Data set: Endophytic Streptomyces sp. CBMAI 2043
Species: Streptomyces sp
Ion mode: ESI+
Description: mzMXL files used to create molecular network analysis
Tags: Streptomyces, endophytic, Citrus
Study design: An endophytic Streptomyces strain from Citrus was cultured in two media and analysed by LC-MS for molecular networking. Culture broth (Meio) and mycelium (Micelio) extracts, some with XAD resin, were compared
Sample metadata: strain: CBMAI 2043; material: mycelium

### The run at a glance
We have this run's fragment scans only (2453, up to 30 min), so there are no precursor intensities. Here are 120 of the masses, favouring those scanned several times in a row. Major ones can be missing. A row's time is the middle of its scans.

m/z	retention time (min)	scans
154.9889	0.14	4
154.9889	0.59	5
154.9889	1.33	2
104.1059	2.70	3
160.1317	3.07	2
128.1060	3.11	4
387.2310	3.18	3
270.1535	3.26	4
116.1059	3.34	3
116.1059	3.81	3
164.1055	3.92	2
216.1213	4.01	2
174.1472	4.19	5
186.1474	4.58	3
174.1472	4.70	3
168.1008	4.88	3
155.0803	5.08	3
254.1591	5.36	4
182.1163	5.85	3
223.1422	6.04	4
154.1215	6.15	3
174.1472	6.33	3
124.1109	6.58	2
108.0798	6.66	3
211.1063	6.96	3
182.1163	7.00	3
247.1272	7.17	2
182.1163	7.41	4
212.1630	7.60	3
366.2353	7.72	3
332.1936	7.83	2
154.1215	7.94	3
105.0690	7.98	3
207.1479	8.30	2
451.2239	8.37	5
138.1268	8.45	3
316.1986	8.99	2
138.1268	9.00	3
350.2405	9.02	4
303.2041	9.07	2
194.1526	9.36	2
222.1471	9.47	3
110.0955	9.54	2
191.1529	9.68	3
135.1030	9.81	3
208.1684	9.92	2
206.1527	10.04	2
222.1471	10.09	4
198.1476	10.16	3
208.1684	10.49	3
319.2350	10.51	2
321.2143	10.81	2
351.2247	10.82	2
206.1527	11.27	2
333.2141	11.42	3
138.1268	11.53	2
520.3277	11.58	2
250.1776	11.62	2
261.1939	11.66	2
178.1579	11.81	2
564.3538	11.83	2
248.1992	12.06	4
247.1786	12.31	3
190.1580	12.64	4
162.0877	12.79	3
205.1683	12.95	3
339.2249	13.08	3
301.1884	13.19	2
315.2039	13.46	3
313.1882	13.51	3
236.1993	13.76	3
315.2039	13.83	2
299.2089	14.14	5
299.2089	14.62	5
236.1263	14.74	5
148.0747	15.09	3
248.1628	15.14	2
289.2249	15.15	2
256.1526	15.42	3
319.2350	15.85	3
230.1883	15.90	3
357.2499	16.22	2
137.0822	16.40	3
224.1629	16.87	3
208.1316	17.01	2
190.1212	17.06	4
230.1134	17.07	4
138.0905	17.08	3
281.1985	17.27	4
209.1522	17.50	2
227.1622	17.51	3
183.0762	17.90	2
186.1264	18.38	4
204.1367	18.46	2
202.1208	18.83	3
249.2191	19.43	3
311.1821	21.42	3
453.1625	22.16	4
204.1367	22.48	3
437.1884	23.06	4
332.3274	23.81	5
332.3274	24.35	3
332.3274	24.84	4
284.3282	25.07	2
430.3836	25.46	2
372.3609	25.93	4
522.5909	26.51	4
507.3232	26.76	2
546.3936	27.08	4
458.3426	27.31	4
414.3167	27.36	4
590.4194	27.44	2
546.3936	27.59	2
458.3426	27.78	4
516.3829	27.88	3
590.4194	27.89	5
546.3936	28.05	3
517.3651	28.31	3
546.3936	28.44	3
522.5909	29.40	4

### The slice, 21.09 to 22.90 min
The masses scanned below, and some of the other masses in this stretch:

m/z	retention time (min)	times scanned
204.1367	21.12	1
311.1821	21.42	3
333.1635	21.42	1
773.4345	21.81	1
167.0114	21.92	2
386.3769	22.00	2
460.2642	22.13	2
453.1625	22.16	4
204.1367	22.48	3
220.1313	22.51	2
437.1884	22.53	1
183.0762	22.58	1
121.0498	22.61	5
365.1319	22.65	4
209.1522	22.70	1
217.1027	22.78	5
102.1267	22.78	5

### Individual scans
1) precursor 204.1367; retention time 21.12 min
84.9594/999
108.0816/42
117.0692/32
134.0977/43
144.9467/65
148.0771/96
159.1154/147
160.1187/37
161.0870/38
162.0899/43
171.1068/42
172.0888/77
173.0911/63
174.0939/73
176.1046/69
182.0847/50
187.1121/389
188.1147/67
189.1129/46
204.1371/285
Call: Best ion formula, uncertain: C13H18NO+. Some main peaks are unassigned, so the spectrum may be mixed.

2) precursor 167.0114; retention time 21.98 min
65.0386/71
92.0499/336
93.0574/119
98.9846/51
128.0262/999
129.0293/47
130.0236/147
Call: Not annotated.

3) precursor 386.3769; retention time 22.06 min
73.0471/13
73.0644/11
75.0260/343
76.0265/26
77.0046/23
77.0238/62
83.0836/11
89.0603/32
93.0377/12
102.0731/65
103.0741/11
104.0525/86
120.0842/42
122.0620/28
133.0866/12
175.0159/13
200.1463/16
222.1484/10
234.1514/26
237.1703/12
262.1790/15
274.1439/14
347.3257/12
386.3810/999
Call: Small ions: 89.0603 C4H9O2+, 77.0238 C2H5O3+.

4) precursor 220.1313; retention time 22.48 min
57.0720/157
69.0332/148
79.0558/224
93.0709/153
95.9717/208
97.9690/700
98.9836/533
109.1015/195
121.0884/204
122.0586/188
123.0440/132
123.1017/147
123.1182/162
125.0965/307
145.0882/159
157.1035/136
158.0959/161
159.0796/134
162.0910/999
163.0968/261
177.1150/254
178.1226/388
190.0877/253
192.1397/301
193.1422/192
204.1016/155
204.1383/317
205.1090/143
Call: Best ion formula, uncertain: C13H18NO2+.

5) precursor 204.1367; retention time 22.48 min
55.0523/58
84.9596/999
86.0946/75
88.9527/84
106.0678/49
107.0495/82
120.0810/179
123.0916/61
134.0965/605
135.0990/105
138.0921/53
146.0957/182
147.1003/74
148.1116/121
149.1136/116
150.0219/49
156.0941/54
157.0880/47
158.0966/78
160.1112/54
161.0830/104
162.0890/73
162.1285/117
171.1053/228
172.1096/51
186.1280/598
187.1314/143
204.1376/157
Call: C13H18NO+; most likely C13H17NO as [M+H]+. No structure assigned.
Peak assignments:
- 107.0495 = C7H7O+ loss of C6H11N
- 120.0810 = C8H10N+ loss of C5H8O
- 134.0965 = C9H12N+ loss of C4H6O
- 138.0921 = C8H12NO+ loss of C5H6
- 146.0957 = C10H12N+ loss of C3H6O
- 148.1116 = C10H14N+ loss of C3H4O
- 158.0966 = C11H12N+ loss of C2H6O
- 160.1112 = C11H14N+ loss of C2H4O
- 161.0830 = C10H11NO+•
- 162.1285 = C11H16N+ loss of C2H2O
- 171.1053 = C12H13N+•
- 186.1280 = C13H16N+ loss of H2O
- 204.1376 = C13H18NO+ (precursor)

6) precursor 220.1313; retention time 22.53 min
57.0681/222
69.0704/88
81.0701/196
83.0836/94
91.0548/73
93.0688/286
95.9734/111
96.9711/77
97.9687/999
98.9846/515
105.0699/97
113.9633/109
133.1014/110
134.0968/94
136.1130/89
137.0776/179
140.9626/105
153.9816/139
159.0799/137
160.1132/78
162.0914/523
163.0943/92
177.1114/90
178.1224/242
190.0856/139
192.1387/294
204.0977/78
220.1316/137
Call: Best ion formula, uncertain: C13H18NO2+. Some main peaks are unassigned, so the spectrum may be mixed.

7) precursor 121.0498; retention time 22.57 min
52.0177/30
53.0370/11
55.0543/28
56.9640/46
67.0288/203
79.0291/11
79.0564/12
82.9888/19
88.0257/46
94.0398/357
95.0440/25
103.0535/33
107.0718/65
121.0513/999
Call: [M+H]+ of C5H4N4; best candidate, uncertain: Purine, c1ncc2nc[nH]c2n1.
Ranked candidates for C5H4N4 [M+H]+:
- 69% Purine, c1ncc2nc[nH]c2n1
- 3% 2,4,7,8-tetrazabicyclo[4.2.1]nona-1(8),2,4,6(9)-tetraene, C1=NC=Nc2cc1[nH]n2
- 28% something else
Peak assignments:
- 52.0177 = C3H2N+ loss of C2H3N3
- 67.0288 = C3H3N2+ loss of C2H2N2
- 94.0398 = C4H4N3+ loss of HCN
- 121.0513 = C5H5N4+ (precursor)

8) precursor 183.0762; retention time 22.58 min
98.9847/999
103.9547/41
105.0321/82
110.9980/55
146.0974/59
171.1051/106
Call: C6H16O4P+; most likely C6H15O4P as [M+H]+. No structure assigned. Likely class: Organic phosphoric acids and derivatives. A better scan would help confirm this.
Ranked candidates for C6H15O4P [M+H]+:
- 35% Triethyl phosphate, CCOP(=O)(OCC)OCC
- 6% Diisopropylphosphate, CC(C)OP(=O)(O)OC(C)C
- 4% ethyl 2-methylpropyl hydrogen phosphate, CCOP(=O)(O)OCC(C)C
- 55% something else
Peak assignments:
- 98.9847 = H4O4P+ loss of C6H12

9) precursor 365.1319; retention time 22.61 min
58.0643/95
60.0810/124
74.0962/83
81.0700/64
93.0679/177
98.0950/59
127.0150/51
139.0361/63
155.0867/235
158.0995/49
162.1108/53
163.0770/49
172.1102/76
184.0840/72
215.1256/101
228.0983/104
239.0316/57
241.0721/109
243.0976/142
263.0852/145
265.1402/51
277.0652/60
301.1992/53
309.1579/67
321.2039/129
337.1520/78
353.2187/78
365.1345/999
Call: Best ion formula, uncertain: C18H25N2O2S2+. A better scan would help confirm this.

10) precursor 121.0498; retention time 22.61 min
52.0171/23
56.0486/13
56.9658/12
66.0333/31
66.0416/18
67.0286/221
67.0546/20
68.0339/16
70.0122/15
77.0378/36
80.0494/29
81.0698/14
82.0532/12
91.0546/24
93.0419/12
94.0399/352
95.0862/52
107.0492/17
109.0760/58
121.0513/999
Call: [M+H]+ of C5H4N4; best candidate, uncertain: Purine, c1ncc2nc[nH]c2n1. A better scan would help confirm this.
Ranked candidates for C5H4N4 [M+H]+:
- 66% Purine, c1ncc2nc[nH]c2n1
- 3% 2,4,7,8-tetrazabicyclo[4.2.1]nona-1(8),2,4,6(9)-tetraene, C1=NC=Nc2cc1[nH]n2
- 31% something else
Peak assignments:
- 66.0333 = C4H4N+ loss of CHN3
- 67.0286 = C3H3N2+ loss of C2H2N2
- 94.0399 = C4H4N3+ loss of HCN
- 121.0513 = C5H5N4+ (precursor)

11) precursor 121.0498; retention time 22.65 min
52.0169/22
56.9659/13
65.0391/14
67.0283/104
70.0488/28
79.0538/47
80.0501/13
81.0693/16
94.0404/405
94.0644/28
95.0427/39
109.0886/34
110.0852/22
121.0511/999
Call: [M+H]+ of C5H4N4; best candidate, uncertain: Purine, c1ncc2nc[nH]c2n1. A better scan would help confirm this.
Ranked candidates for C5H4N4 [M+H]+:
- 52% Purine, c1ncc2nc[nH]c2n1
- 10% 2,4,7,8-tetrazabicyclo[4.2.1]nona-1(8),2,4,6(9)-tetraene, C1=NC=Nc2cc1[nH]n2
- 3% 2-(1H-azirin-2-yl)-1,3,5-triazine, C1=C(c2ncncn2)N1
- 35% something else
Peak assignments:
- 67.0283 = C3H3N2+ loss of C2H2N2
- 94.0404 = C4H4N3+ loss of HCN
- 121.0511 = C5H5N4+ (precursor)

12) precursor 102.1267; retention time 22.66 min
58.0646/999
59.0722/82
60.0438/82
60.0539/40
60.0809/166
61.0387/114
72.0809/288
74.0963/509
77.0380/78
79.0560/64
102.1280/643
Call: [M+H]+ of C6H15N; best candidate, uncertain: Triethylamine, CCN(CC)CC. Likely class: Organonitrogen compounds.
Ranked candidates for C6H15N [M+H]+:
- 63% Triethylamine, CCN(CC)CC
- 37% something else
Peak assignments:
- 58.0646 = C3H8N+ loss of C3H8
- 60.0809 = C3H10N+ loss of C3H6
- 72.0809 = C4H10N+ loss of C2H6
- 74.0963 = C4H12N+ loss of C2H4
- 102.1280 = C6H16N+ (precursor)

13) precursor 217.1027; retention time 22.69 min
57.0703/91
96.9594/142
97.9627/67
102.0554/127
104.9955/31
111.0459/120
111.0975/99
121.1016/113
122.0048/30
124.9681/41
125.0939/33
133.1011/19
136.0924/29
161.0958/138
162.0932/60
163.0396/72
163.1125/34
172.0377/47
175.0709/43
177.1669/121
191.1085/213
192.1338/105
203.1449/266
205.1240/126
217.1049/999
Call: Small ions: 133.1011 C10H13+, 121.1016 C9H13+, 102.0554 C4H8NO2+, 57.0703 C4H9+.

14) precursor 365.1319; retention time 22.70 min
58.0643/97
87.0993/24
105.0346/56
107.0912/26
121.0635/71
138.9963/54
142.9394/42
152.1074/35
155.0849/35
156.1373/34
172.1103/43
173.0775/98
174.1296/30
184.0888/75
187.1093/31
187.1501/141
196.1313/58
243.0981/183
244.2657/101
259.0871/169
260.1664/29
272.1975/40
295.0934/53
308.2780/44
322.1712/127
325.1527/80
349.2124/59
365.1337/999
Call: Best ion formula, uncertain: C18H25N2O2S2+. A better scan would help confirm this.

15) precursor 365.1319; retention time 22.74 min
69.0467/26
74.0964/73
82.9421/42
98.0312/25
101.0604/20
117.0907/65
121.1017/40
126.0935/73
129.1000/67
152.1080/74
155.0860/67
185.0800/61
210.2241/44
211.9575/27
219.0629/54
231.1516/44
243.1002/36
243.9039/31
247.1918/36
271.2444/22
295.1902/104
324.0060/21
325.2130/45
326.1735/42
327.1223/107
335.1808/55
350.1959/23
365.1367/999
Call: Best ion formula, uncertain: C18H25N2O2S2+. A better scan would help confirm this.

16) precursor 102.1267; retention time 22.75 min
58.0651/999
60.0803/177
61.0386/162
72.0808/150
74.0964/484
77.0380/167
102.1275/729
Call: [M+H]+ of C6H15N; best candidate, uncertain: Triethylamine, CCN(CC)CC. Likely class: Organonitrogen compounds.
Ranked candidates for C6H15N [M+H]+:
- 63% Triethylamine, CCN(CC)CC
- 37% something else
Peak assignments:
- 58.0651 = C3H8N+ loss of C3H8
- 60.0803 = C3H10N+ loss of C3H6
- 72.0808 = C4H10N+ loss of C2H6
- 74.0964 = C4H12N+ loss of C2H4
- 102.1275 = C6H16N+ (precursor)

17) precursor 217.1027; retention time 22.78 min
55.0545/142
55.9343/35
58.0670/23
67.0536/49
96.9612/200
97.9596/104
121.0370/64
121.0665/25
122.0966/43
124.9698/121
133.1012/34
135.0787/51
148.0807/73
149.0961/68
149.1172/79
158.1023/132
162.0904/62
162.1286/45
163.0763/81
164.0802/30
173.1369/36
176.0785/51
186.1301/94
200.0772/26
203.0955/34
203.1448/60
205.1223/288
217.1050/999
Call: Small ions: 133.1012 C10H13+, 122.0966 C8H12N+, 67.0536 C5H7+, 55.0545 C4H7+.

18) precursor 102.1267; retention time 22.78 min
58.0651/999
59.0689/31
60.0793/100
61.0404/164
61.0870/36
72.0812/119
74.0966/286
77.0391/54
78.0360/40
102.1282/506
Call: [M+H]+ of C6H15N; best candidate, uncertain: Triethylamine, CCN(CC)CC. Likely class: Organonitrogen compounds.
Ranked candidates for C6H15N [M+H]+:
- 63% Triethylamine, CCN(CC)CC
- 37% something else
Peak assignments:
- 58.0651 = C3H8N+ loss of C3H8
- 72.0812 = C4H10N+ loss of C2H6
- 74.0966 = C4H12N+ loss of C2H4
- 102.1282 = C6H16N+ (precursor)

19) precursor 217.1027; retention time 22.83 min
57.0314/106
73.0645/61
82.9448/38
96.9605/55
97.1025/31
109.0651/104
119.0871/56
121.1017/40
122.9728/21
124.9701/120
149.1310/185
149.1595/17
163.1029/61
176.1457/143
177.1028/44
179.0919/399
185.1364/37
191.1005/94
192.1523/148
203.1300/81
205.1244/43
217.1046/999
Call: Small ions: 121.1017 C9H13+, 109.0651 C7H9O+.

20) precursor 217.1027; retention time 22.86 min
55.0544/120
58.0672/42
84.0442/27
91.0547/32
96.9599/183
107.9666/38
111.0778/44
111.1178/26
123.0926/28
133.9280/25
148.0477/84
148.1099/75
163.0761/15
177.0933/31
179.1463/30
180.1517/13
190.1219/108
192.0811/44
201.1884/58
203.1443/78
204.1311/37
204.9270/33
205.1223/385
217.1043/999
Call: Small ions: 123.0926 C7H11N2+, 55.0544 C4H7+.

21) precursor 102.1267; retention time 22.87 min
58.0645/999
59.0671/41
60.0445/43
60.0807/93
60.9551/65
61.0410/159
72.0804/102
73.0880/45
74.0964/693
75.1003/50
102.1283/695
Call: [M+H]+ of C6H15N; best candidate, uncertain: Triethylamine, CCN(CC)CC. Likely class: Organonitrogen compounds.
Ranked candidates for C6H15N [M+H]+:
- 63% Triethylamine, CCN(CC)CC
- 37% something else
Peak assignments:
- 58.0645 = C3H8N+ loss of C3H8
- 60.0807 = C3H10N+ loss of C3H6
- 72.0804 = C4H10N+ loss of C2H6
- 74.0964 = C4H12N+ loss of C2H4
- 102.1283 = C6H16N+ (precursor)

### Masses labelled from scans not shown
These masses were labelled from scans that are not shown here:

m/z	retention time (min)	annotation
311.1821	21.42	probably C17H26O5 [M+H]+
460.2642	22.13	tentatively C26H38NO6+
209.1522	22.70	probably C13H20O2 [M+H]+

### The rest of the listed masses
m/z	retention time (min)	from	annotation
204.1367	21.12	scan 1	tentatively C13H18NO+ (the spectrum may be mixed)
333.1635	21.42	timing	probably [M+Na]+ of the molecule that gives 311.1821 (C17H26O5)
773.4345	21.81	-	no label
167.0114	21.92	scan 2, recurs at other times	no label (perhaps background, or a peak's tail)
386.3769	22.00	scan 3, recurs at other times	no label (perhaps background, or a peak's tail)
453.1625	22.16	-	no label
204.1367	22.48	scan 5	probably C13H17NO [M+H]+
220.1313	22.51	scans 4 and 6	tentatively C13H18NO2+
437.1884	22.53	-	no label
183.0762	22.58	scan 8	probably C6H15O4P [M+H]+
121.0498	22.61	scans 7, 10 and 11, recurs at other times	tentatively Purine, C5H4N4 [M+H]+ (perhaps background, or a peak's tail)
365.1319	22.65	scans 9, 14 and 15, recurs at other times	tentatively C18H25N2O2S2+ (perhaps background, or a peak's tail)
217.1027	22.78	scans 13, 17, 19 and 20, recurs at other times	no label (perhaps background, or a peak's tail)
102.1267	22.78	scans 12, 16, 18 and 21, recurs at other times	tentatively Triethylamine, C6H15N [M+H]+, usually a lab contaminant (perhaps background, or a peak's tail)

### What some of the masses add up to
- At 21.42 min, 2 masses probably come from one molecule, C17H26O5: 311.1821 [M+H]+ and 333.1635 [M+Na]+.